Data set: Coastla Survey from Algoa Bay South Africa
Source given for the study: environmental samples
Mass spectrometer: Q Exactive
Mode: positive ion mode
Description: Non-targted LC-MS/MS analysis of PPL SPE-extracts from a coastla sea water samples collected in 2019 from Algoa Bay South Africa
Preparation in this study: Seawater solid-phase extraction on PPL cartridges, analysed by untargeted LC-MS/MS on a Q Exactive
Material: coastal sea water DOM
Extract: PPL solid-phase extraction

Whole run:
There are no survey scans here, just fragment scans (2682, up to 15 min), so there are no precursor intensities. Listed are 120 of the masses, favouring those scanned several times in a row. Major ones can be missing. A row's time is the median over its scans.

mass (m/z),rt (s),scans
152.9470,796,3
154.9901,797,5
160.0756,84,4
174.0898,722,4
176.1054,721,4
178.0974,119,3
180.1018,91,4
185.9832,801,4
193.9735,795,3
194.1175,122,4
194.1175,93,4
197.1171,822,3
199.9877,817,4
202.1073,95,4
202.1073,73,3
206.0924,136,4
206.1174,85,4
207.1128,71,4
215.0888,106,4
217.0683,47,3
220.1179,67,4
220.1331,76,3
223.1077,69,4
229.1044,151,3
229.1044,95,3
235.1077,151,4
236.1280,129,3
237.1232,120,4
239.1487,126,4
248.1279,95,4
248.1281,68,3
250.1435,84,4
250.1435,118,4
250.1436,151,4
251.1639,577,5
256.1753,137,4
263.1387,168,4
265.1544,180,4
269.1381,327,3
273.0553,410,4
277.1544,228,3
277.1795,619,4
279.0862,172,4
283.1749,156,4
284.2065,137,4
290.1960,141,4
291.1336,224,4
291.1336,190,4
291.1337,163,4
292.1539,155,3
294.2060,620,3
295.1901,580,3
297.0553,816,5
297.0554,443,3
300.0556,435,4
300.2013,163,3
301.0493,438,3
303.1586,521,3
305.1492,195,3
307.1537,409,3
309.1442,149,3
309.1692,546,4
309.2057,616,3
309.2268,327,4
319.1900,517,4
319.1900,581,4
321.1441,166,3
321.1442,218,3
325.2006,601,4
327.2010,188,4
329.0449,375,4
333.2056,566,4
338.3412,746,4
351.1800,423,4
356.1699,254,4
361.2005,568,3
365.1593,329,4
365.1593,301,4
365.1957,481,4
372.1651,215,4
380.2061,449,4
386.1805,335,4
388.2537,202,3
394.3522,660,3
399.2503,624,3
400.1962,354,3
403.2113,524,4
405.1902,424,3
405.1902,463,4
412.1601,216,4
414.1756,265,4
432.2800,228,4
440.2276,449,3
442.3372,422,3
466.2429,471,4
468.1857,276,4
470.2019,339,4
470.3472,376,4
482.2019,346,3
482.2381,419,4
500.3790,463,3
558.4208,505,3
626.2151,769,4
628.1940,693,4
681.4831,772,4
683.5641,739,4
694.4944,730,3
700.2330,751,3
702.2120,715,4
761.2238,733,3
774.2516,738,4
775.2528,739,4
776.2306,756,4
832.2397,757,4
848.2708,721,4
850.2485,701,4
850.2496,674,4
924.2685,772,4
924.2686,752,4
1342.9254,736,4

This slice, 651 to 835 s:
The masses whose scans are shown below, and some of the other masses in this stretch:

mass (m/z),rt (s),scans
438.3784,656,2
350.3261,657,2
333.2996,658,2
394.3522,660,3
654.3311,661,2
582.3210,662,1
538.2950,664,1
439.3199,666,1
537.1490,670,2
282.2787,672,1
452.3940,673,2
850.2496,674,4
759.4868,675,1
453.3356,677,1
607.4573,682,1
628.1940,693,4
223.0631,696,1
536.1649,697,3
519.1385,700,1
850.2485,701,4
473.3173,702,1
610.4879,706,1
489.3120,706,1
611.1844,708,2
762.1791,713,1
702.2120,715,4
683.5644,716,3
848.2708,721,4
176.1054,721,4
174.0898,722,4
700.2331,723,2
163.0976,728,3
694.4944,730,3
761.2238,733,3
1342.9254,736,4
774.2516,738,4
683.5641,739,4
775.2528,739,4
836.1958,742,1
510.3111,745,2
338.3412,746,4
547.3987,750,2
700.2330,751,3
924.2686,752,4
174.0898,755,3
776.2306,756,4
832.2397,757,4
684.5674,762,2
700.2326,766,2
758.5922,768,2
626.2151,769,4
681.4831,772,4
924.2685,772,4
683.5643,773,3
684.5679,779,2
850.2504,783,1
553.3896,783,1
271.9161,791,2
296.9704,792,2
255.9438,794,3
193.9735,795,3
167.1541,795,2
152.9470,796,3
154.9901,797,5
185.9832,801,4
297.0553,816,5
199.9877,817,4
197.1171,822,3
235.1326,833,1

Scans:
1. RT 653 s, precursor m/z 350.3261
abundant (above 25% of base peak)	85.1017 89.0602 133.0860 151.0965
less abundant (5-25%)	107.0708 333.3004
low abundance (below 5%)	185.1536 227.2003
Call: Tentatively 2-[2-(2-tridecoxyethoxy)ethoxy]ethanol, CCCCCCCCCCCCCOCCOCCOCCO or a related isomer (C19H40O4, [M+NH4]+). (p = 0.57).
Fragment ions: 333.3004: C19H41O4+ (NH3 lost) | 151.0965: C6H15O4+ | 107.0708: C4H11O3+ | 85.1017: C6H13+

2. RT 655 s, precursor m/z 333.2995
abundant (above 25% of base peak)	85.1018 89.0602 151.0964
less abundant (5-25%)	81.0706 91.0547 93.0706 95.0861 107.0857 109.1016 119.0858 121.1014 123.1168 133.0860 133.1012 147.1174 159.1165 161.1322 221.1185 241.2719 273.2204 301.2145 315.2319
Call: Elutes with scan 1, and together they fit one molecule, C19H40O4, as [M+NH4]+ there and [M+H]+ here. So this ion is probably C19H41O4+.
Possible structures for C19H40O4 [M+H]+ (probability): 51% 2-[2-(2-tridecoxyethoxy)ethoxy]ethanol, CCCCCCCCCCCCCOCCOCCOCCO | 49% none of these
Fragment ions: 161.1322: C12H17+ | 151.0964: C6H15O4+ | 147.1174: C11H15+ | 123.1168: C9H15+ | 119.0858: C9H11+ | 109.1016: C8H13+ | 107.0857: C8H11+ | 95.0861: C7H11+ | 93.0706: C7H9+ | 91.0547: C7H7+ | 85.1018: C6H13+ | 81.0706: C6H9+

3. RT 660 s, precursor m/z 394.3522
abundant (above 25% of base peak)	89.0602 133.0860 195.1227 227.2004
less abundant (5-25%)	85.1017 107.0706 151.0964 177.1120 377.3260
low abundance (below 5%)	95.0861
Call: Likely formula C21H44O5 ([M+NH4]+, ion C21H48NO5+). (p = 0.95). Class: Organooxygen compounds.
Possible structures for C21H44O5 [M+NH4]+ (probability): 13% 2-[2-[2-(2-tridecoxyethoxy)ethoxy]ethoxy]ethanol, CCCCCCCCCCCCCOCCOCCOCCOCCO | 6% 2-[2-[2-(2-tridecan-7-yloxyethoxy)ethoxy]ethoxy]ethanol, CCCCCCC(CCCCCC)OCCOCCOCCOCCO | 4% CCCCCCCCCCCC(C)OCCOCCOCCOCCO (in silico) | 77% none of these
Fragment ions: 377.3260: C21H45O5+ (NH3 lost) | 195.1227: C8H19O5+ | 151.0964: C6H15O4+ | 107.0706: C4H11O3+ | 85.1017: C6H13+

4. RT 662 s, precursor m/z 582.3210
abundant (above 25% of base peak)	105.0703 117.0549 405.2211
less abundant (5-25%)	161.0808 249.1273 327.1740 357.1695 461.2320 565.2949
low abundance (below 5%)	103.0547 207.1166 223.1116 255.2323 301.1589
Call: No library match. Ranked ion formulas (unconfirmed): C37H44NO5+ 0.81; C29H48N3O7S+ 0.18. Under C37H44NO5+: assigned ions: 565.2949 C37H41O5+, 461.2320 C29H33O5+, 405.2211 C30H29O+, 357.1695 C21H25O5+, 327.1740 C24H23O+, 301.1589 C22H21O+, 249.1273 C18H17O+, 161.0808 C7H13O4+, 117.0549 C5H9O3+, 105.0703 C8H9+. Precursor loses NH3 to 565.2949.

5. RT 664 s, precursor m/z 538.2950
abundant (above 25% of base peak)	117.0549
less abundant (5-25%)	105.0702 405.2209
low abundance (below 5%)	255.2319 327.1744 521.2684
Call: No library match. Ranked ion formulas (unconfirmed): C35H40NO4+ 0.82. Under C35H40NO4+: fragments: 521.2684 C35H37O4+, 405.2209 C30H29O+, 117.0549 C5H9O3+, 105.0702 C8H9+.

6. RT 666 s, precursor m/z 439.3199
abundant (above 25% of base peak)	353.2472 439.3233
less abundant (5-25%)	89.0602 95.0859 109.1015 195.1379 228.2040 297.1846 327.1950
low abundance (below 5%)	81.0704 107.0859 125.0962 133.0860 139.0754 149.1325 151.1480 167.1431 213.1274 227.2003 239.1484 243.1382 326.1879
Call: Composition C29H43O3+; not identified further. (p = 0.97).
Fragment ions: 439.3233: C29H43O3+ (precursor) | 353.2472: C24H33O2+ (C5H10O lost) | 327.1950: C21H27O3+ | 297.1846: C20H25O2+ | 243.1382: C16H19O2+ | 213.1274: C15H17O+ | 195.1379: C12H19O2+ | 149.1325: C11H17+ | 139.0754: C8H11O2+ | 109.1015: C8H13+ | 95.0859: C7H11+

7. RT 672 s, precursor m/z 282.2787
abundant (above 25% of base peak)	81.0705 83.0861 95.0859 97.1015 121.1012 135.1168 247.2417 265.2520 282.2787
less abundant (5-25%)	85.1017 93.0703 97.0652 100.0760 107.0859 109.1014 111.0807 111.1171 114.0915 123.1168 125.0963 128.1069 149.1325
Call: Composition C18H36NO+; not identified further. (p = 1.00). Class: Fatty Acyls. May be an in-source fragment.
Fragment ions: 282.2787: C18H36NO+ (precursor) | 265.2520: C18H33O+ (NH3 lost) | 247.2417: C18H31+ (H2O + NH3 lost) | 149.1325: C11H17+ | 135.1168: C10H15+ | 128.1069: C7H14NO+ | 125.0963: C8H13O+ | 123.1168: C9H15+ | 114.0915: C6H12NO+ | 111.1171: C8H15+ | 111.0807: C7H11O+ | 109.1014: C8H13+ | 107.0859: C8H11+ | 100.0760: C5H10NO+ | 97.1015: C7H13+ | 97.0652: C6H9O+ | 95.0859: C7H11+ | 93.0703: C7H9+ | 85.1017: C6H13+ | 83.0861: C6H11+ | 81.0705: C6H9+

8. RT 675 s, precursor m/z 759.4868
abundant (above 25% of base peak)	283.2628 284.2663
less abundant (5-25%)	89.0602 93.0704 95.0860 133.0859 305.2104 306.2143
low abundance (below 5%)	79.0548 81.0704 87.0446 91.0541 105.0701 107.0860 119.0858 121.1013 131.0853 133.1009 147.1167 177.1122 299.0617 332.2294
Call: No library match. No confident formula. Low-mass fragments fit 95.0860 C7H11+, 93.0704 C7H9+, 89.0602 C4H9O2+.

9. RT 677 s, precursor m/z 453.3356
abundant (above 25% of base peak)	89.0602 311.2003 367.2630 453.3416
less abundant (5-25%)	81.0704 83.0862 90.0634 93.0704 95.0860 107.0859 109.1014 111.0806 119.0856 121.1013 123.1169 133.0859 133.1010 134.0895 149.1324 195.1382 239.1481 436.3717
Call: Composition C30H45O3+; not identified further. (p = 0.99).
Fragment ions: 453.3416: C30H45O3+ (precursor) | 367.2630: C25H35O2+ (C5H10O lost) | 311.2003: C21H27O2+ | 195.1382: C12H19O2+ | 149.1324: C11H17+ | 123.1169: C9H15+ | 119.0856: C9H11+ | 111.0806: C7H11O+ | 109.1014: C8H13+ | 107.0859: C8H11+ | 95.0860: C7H11+ | 93.0704: C7H9+ | 83.0862: C6H11+ | 81.0704: C6H9+

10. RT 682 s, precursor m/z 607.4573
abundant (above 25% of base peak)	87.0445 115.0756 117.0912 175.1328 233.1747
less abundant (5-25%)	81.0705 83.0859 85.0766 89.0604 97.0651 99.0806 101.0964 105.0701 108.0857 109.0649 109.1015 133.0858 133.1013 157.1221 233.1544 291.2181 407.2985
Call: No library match. Ranked ion formulas (unconfirmed): C36H63O7+ 0.32. Low-mass fragments fit 157.1221 C9H17O2+, 117.0912 C6H13O2+, 115.0756 C6H11O2+, 109.1015 C8H13+, 109.0649 C7H9O+, 105.0701 C8H9+, 101.0964 C6H13O+, 99.0806 C6H11O+, 97.0651 C6H9O+, 87.0445 C4H7O2+, 85.0766 C4H9N2+, 83.0859 C6H11+.

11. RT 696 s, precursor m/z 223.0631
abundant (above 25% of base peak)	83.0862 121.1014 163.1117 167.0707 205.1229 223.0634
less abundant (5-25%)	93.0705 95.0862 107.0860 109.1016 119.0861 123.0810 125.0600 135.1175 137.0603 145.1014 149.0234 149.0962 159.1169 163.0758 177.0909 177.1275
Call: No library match. No confident formula. Low-mass fragments fit 119.0861 C9H11+, 107.0860 C8H11+, 93.0705 C7H9+.

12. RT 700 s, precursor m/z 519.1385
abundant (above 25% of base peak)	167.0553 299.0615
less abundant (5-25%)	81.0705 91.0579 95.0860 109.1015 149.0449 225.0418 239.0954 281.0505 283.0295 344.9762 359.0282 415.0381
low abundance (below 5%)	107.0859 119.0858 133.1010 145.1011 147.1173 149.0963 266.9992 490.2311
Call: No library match. No confident formula. Low-mass fragments fit 149.0449 C5H9O5+, 109.1015 C8H13+, 95.0860 C7H11+.

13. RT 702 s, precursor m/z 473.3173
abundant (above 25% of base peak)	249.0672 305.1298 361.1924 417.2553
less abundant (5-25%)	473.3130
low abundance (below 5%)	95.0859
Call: Likely formula C29H45O3P ([M+H]+, ion C29H46O3P+). (p = 0.92). Class: Benzene and substituted derivatives.
Possible structures for C29H45O3P [M+H]+ (probability): 25% CC(C)(C)c1ccc(OP(C)(=O)Oc2ccc(C(C)(C)C)cc2C(C)(C)C)c(C(C)(C)C)c1 | 14% bis(2,4-ditert-butylphenyl) methyl phosphite, COP(Oc1ccc(C(C)(C)C)cc1C(C)(C)C)Oc1ccc(C(C)(C)C)cc1C(C)(C)C | 11% Cc1cc(C(C)(C)C)c(OP(O)Oc2ccc(C(C)(C)C)cc2C(C)(C)C)c(C(C)(C)C)c1 | 50% none of these
Fragment ions: 473.3130: C29H46O3P+ (precursor) | 417.2553: C25H38O3P+ (C4H8 lost) | 361.1924: C21H30O3P+ | 305.1298: C17H22O3P+ | 249.0672: C13H14O3P+

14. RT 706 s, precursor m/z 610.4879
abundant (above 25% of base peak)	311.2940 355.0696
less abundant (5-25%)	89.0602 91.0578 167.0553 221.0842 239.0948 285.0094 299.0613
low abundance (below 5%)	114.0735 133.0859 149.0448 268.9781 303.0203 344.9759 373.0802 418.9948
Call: Tentatively CCCCCCCCCCCCCCCCCC(=O)OCCOCCOCCOCCOCCOCCOCCO or a related isomer (C32H64O9, [M+NH4]+). (p = 0.52).
Fragment ions: 311.2940: C20H39O2+ | 167.0553: C5H11O6+

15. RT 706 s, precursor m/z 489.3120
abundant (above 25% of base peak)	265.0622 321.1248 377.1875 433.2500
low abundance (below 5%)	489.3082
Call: Likely formula C29H45O4P ([M+H]+, ion C29H46O4P+). (p = 0.95).
Fragment ions: 489.3082: C29H46O4P+ (precursor) | 433.2500: C25H38O4P+ (C4H8 lost) | 377.1875: C21H30O4P+ | 321.1248: C17H22O4P+ | 265.0622: C13H14O4P+

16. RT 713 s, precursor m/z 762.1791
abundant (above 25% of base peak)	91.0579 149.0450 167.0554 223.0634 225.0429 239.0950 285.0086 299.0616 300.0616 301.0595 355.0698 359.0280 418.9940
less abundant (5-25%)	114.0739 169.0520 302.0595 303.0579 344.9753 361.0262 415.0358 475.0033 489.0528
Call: Reads as siloxane background ion. (p = 0.95)

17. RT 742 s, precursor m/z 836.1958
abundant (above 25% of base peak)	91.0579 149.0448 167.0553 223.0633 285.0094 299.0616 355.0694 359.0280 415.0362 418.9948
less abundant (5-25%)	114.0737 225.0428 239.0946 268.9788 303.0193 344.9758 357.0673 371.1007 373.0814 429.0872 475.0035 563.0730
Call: Reads as siloxane background ion. (p = 0.95)

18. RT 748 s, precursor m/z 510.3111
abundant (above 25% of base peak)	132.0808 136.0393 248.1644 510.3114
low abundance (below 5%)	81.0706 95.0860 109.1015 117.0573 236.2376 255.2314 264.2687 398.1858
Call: Level 2: Cyasorb | C33H39N3O2 | [M+H]+ | CCCCCCCCOc1ccc(-c2nc(-c3ccc(C)cc3C)nc(-c3ccc(C)cc3C)n2)c(O)c1.
Fragment ions: 510.3114: C33H40N3O2+ (precursor) | 398.1858: C25H24N3O2+ | 248.1644: C15H22NO2+ | 136.0393: C7H6NO2+ | 132.0808: C9H10N+

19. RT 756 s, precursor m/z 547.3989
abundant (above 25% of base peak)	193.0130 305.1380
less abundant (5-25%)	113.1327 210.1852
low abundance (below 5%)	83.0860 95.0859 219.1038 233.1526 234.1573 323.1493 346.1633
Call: Likely formula C33H54O6 ([M+H]+, ion C33H55O6+). (p = 0.98).
Fragment ions: 305.1380: C17H21O5+ | 193.0130: C9H5O5+ | 113.1327: C8H17+

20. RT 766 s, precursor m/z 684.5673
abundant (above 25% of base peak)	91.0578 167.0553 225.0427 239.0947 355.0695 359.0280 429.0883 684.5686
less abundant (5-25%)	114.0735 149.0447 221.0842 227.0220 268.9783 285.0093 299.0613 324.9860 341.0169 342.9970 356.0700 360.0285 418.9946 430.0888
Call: Reads as siloxane background ion. (p = 0.95)

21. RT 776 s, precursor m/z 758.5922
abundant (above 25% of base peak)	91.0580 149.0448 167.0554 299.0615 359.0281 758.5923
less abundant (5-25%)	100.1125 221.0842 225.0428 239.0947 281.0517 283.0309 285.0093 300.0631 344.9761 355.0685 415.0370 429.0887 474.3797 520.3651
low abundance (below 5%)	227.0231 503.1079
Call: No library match. No confident formula. Low-mass fragments fit 149.0448 C5H9O5+, 100.1125 C6H14N+.

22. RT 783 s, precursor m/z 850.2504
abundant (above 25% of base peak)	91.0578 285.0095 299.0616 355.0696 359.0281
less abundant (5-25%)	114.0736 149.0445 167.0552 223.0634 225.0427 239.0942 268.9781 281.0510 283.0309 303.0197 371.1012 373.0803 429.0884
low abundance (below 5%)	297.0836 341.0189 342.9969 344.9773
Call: Reads as siloxane background ion. (p = 0.95)

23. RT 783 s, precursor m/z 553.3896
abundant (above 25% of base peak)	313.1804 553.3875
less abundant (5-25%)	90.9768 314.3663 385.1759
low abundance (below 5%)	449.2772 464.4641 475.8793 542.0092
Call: Likely formula C30H58O5S ([M+Na]+, ion C30H58NaO5S+). This ion alone may not settle the call. (p = 0.91).
Fragment ions: 553.3875: C30H58NaO5S+ (precursor) | 313.1804: C15H30NaO3S+

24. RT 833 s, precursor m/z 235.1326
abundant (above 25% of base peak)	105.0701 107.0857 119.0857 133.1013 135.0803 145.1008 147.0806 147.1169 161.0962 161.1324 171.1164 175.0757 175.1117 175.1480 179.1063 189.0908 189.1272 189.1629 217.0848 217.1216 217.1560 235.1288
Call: Level 3: related to the [M+H-2H2O]+ ion of artemisinin, CC1CCC2C(C)C(=O)OC3OC4(C)CCC1C32OO4, with -C (-12.0000 Da). Ion formula C14H19O3+. The scaffold is a hypothesis.
Fragment ions: 217.1216: C14H17O2+ (H2O lost) | 189.1272: C13H17O+ (CH2O2 lost) | 189.0908: C12H13O2+ (C2H6O lost) | 179.1063: C11H15O2+ (C3H4O lost) | 175.1117: C12H15O+ (C2H4O2 lost) | 171.1164: C13H15+ (CH2O2 + H2O lost) | 161.1324: C12H17+ (C2H2O3 lost) | 147.1169: C11H15+ (C3H4O3 lost) | 147.0806: C10H11O+ (C4H8O2 lost) | 119.0857: C9H11+ | 107.0857: C8H11+ | 105.0701: C8H9+

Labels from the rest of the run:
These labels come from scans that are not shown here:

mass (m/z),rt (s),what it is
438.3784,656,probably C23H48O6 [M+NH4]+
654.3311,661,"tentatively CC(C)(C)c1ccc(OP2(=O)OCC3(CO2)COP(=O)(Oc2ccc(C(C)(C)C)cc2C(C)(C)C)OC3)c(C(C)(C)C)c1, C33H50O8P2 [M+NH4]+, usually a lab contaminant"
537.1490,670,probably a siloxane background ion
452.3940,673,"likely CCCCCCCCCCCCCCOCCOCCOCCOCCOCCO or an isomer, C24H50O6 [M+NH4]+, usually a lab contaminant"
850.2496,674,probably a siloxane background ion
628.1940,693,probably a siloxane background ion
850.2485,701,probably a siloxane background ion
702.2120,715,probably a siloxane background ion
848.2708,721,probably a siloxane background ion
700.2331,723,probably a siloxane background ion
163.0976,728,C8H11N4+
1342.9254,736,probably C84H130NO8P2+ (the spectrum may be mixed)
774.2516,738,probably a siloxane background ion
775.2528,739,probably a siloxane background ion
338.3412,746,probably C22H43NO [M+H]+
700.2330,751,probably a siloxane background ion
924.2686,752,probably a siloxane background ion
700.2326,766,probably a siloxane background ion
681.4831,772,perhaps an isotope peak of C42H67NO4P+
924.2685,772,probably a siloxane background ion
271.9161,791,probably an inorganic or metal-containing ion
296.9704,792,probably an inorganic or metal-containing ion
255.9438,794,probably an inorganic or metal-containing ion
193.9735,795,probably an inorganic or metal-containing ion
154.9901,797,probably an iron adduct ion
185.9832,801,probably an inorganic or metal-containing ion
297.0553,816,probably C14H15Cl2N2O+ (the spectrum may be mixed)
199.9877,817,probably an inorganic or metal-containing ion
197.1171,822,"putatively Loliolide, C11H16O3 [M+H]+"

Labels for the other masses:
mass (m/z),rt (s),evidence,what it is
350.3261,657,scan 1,"tentatively 2-[2-(2-tridecoxyethoxy)ethoxy]ethanol or an isomer, C19H40O4 [M+NH4]+, usually a lab contaminant"
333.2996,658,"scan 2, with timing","probably [M+H]+ of the molecule that gives 350.3261 (tentatively 2-[2-(2-tridecoxyethoxy)ethoxy]ethanol or an isomer), usually a lab contaminant"
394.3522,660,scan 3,probably C21H44O5 [M+NH4]+
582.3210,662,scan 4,unassigned
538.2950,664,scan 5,unassigned
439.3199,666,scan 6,C29H43O3+
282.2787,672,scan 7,C18H36NO+
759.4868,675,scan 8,unassigned
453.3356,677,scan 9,C30H45O3+
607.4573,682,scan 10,unassigned
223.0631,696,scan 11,unassigned
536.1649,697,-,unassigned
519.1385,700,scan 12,unassigned
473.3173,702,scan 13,probably C29H45O3P [M+H]+
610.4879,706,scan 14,"tentatively CCCCCCCCCCCCCCCCCC(=O)OCCOCCOCCOCCOCCOCCOCCO or an isomer, C32H64O9 [M+NH4]+, usually a lab contaminant"
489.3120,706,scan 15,probably C29H45O4P [M+H]+
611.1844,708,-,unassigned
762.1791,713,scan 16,probably a siloxane background ion
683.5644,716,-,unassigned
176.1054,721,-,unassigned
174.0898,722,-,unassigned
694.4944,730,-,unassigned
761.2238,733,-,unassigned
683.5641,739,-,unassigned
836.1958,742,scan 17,probably a siloxane background ion
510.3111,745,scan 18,"putatively Cyasorb, C33H39N3O2 [M+H]+, usually a lab contaminant"
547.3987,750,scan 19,probably C33H54O6 [M+H]+
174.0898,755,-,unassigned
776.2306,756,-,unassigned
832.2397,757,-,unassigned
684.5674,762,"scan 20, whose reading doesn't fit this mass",unassigned
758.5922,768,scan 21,unassigned
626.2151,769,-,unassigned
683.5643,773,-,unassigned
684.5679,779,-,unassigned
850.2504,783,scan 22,probably a siloxane background ion
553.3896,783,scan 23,probably C30H58O5S [M+Na]+
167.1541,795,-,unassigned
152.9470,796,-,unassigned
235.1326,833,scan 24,C14H19O3+

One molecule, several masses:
- At 657 s, 2 masses probably come from one molecule, tentatively 2-[2-(2-tridecoxyethoxy)ethoxy]ethanol or an isomer (C19H40O4), usually a lab contaminant: 350.3261 [M+NH4]+ and 333.2996 [M+H]+.